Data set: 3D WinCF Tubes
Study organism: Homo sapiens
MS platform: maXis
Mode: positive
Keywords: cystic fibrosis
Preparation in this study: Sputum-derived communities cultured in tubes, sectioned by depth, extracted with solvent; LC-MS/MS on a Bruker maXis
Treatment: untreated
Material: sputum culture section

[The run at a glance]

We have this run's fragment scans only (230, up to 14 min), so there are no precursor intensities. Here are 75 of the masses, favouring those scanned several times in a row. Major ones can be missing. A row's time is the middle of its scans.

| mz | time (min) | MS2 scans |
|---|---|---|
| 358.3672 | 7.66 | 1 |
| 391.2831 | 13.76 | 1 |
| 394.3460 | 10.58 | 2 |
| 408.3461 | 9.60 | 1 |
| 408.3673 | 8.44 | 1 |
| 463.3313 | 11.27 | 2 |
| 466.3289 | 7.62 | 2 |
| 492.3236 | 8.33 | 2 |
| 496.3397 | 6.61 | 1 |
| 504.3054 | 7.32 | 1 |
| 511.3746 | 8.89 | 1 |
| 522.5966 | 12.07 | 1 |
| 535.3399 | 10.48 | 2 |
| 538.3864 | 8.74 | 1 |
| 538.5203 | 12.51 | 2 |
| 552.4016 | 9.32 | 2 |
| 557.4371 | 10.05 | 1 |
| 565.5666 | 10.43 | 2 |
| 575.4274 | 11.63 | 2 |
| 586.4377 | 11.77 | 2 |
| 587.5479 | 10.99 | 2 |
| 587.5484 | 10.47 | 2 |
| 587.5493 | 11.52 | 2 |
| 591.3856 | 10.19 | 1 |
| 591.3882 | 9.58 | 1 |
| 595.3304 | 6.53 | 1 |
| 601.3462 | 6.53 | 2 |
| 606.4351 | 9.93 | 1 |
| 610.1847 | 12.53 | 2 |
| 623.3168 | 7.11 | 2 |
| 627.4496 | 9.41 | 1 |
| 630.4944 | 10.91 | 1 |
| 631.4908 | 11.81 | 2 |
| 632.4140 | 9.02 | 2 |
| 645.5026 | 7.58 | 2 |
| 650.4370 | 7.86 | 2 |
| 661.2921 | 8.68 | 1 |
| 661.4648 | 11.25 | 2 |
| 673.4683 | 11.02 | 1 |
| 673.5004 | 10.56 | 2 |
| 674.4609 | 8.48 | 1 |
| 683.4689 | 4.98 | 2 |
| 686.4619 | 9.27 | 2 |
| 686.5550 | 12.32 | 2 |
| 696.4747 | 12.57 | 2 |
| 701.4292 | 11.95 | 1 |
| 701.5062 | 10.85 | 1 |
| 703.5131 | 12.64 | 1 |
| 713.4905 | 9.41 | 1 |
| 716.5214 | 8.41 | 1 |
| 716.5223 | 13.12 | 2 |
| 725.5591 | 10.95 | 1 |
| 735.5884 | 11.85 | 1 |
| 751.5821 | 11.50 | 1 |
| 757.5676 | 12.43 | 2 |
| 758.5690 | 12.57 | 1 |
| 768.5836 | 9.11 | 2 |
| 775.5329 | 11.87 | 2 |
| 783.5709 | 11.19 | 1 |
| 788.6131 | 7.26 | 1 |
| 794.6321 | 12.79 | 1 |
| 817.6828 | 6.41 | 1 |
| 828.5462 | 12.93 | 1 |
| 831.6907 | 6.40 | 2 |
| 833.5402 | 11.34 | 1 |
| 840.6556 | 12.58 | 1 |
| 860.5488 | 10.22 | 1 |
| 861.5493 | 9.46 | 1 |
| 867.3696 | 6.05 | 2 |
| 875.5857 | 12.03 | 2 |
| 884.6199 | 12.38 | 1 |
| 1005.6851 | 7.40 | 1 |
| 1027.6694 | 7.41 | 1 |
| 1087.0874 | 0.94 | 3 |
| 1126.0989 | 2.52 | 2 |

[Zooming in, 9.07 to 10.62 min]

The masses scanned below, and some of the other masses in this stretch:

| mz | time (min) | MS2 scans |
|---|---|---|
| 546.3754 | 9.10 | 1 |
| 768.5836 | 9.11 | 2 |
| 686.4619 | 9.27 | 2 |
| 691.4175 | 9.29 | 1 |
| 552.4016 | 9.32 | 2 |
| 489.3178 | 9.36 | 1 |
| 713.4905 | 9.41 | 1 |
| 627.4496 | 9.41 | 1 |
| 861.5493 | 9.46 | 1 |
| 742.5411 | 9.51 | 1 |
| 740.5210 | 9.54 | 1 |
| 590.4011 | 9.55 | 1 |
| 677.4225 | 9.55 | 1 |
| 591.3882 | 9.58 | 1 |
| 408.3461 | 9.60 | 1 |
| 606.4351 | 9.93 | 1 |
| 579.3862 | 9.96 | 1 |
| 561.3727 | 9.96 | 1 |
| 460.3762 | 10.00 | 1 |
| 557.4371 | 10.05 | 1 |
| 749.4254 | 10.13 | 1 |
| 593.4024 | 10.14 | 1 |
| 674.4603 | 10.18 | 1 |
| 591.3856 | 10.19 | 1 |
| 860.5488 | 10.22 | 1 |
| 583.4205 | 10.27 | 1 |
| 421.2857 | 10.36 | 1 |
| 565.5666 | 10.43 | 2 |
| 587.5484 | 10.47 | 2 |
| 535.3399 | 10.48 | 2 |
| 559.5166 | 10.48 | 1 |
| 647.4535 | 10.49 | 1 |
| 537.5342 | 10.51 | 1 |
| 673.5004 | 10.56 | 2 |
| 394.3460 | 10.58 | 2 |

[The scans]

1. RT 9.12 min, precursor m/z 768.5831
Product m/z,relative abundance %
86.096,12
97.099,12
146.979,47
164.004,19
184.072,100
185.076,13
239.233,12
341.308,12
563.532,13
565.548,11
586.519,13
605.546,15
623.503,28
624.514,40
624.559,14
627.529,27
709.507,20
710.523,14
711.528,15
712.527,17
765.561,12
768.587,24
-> Mass differences fit C3H9N to 709.507. By mass alone: 86.096 C5H12N+.

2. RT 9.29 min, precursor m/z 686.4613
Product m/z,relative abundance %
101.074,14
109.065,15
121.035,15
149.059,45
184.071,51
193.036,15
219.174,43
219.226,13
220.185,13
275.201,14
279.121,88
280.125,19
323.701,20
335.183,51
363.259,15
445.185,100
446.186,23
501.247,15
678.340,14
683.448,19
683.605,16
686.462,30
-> Tentative formulas, best first: C40H64NO8+ 0.16.

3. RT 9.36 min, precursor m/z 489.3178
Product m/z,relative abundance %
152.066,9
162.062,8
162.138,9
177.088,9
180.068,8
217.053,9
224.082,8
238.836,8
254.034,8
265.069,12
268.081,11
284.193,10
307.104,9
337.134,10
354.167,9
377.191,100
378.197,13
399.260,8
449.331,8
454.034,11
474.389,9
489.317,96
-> Ion formula probably C27H46NaO6+. Another ion of the same compound would help confirm this. (p = 0.80)

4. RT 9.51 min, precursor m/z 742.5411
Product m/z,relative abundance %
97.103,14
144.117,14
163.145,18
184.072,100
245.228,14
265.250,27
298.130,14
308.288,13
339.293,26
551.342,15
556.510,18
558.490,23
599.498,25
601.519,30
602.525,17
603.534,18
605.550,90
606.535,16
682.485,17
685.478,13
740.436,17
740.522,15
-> Mass differences fit C2H8NO4P to 601.519. Assigned ions: 605.550 C39H73O4+, 601.519 C39H69O4+, 265.250 C18H33O+. Ion formula probably C41H77NO8P+. (p = 0.83) Likely class: Glycerophospholipids.

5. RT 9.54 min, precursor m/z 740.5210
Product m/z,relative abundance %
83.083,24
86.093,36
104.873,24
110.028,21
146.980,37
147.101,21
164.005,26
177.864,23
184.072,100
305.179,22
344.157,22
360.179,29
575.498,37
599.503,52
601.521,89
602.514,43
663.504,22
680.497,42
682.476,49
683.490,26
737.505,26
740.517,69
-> Mass differences fit C2H4O2 to 680.497, C2H8NO4P to 599.503. Ion formula probably C41H75NO8P+. (p = 0.81) Likely class: Glycerophospholipids.

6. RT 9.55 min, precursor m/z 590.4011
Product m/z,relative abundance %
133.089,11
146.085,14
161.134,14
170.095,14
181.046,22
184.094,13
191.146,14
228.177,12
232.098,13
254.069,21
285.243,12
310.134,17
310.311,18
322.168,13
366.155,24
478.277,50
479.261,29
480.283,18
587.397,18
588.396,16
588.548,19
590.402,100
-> Unassigned.

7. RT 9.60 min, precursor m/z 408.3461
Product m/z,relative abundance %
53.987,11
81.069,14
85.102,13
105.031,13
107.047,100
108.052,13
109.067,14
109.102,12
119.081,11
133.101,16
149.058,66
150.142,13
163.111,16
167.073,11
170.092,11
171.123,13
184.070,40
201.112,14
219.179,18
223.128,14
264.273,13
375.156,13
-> By mass alone: 133.101 C10H13+, 109.102 C8H13+.

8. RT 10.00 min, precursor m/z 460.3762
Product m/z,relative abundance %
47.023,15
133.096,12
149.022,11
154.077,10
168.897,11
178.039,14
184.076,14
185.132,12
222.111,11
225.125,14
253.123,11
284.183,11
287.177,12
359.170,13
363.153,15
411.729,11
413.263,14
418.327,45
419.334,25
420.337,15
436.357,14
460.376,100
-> Mass differences fit C3H6 to 418.327.

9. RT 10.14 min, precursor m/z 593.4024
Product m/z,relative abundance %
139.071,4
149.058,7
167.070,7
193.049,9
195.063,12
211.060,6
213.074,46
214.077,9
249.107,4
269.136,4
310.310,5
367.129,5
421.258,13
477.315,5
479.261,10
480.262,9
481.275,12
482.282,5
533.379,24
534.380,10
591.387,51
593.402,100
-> Mass differences fit C2H4O2 to 533.379. Assigned product ions: 481.275 C24H42NaO8+, 479.261 C24H40NaO8+, 421.258 C22H38NaO6+. The ion is C32H58NaO8+. (p = 0.93) Likely class: Carboxylic acids and derivatives.

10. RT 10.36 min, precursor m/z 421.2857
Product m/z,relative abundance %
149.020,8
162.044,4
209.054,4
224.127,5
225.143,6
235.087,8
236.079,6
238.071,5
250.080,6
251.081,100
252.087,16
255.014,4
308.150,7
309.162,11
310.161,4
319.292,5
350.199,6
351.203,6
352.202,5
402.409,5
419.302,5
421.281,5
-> C27H37N2O2+; most likely C27H36N2O2 as [M+H]+. No structure assigned. (p = 0.74).
Chance of each structure for C27H36N2O2 [M+H]+: 1-(2-ethylhexylamino)-4-(pentylamino)anthracene-9,10-dione, CCCCCNc1ccc(NCC(CC)CCCC)c2c1C(=O)c1ccccc1C2=O (0.38); CCCCC(CC)CNc1ccc(NCCC(C)C)c2c1C(=O)c1ccccc1C2=O (0.11); something else (0.51)

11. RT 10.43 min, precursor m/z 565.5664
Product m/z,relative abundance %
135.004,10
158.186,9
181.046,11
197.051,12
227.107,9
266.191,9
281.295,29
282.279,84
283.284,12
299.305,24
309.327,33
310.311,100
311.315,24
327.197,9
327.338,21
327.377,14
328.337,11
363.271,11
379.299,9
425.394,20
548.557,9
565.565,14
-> Fragment formulas: 310.311 C20H40NO+, 309.327 C20H41N2+, 282.279 C18H36NO+. Ion formula probably C36H73N2O2+. (p = 0.58).
Chance of each structure for C36H72N2O2 [M+H]+: N-[2-(hexadecanoylamino)ethyl]octadecanamide, CCCCCCCCCCCCCCCCCC(=O)NCCNC(=O)CCCCCCCCCCCCCCC (0.33); N-[4-(hexadecanoylamino)butyl]hexadecanamide, CCCCCCCCCCCCCCCC(=O)NCCCCNC(=O)CCCCCCCCCCCCCCC (0.08); something else (0.59)

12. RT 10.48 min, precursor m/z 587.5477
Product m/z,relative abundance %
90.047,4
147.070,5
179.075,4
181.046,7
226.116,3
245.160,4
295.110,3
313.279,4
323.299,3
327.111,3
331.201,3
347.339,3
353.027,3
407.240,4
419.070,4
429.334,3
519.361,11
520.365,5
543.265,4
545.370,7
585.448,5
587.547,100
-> The ion is C36H72N2NaO2+. Another ion of the same compound would help confirm this.

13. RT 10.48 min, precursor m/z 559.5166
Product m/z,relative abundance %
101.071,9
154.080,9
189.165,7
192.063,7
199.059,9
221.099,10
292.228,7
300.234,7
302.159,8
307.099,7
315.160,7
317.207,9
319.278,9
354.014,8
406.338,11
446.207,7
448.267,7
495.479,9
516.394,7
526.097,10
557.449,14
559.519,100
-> The ion is C34H68N2NaO2+. Another ion of the same compound would help confirm this.

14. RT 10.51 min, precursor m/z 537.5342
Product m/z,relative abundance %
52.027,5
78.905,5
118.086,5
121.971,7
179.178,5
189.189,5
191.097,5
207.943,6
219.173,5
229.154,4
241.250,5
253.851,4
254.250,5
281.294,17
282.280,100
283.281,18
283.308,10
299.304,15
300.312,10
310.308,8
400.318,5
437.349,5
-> Ion formula probably C34H69N2O2+. (p = 0.59).
Chance of each structure for C34H68N2O2 [M+H]+: N-[2-(hexadecanoylamino)ethyl]hexadecanamide, CCCCCCCCCCCCCCCC(=O)NCCNC(=O)CCCCCCCCCCCCCCC (0.31); something else (0.69)

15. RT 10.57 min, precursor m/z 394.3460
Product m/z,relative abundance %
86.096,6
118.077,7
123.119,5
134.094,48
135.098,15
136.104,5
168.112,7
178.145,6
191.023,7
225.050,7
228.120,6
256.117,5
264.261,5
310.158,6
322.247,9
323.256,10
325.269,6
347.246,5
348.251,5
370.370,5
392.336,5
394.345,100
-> The ion is C28H44N+. A better scan would help confirm this.

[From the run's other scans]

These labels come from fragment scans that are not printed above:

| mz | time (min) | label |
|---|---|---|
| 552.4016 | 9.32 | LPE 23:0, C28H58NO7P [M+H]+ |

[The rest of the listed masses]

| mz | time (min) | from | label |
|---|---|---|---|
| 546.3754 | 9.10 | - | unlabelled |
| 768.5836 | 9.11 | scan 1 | unlabelled |
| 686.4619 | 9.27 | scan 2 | unlabelled |
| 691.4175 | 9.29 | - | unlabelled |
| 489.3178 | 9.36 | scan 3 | tentatively C27H46NaO6+ |
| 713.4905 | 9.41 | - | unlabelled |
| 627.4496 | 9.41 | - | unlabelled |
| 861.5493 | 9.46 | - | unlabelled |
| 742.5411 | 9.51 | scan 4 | tentatively C41H77NO8P+ |
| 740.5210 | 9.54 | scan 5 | tentatively C41H75NO8P+ |
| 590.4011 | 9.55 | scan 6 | unlabelled |
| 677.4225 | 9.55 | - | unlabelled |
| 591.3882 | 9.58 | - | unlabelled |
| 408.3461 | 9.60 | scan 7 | unlabelled |
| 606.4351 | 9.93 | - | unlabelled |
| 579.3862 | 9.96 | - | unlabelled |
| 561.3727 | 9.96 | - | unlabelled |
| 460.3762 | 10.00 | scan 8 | unlabelled |
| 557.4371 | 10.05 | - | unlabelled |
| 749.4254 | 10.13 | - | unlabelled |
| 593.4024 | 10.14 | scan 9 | C32H58NaO8+ |
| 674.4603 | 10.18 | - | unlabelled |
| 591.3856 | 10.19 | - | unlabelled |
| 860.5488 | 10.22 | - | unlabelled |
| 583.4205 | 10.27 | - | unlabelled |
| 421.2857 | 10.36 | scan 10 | probably C27H36N2O2 [M+H]+ |
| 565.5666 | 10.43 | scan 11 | tentatively C36H73N2O2+ |
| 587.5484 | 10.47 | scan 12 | probably C36H72N2NaO2+ |
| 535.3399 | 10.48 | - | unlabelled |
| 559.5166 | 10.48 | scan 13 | probably C34H68N2NaO2+ |
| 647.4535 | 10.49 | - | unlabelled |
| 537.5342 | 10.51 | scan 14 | tentatively C34H69N2O2+ |
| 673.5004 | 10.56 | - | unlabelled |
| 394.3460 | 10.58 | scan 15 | probably C28H44N+ |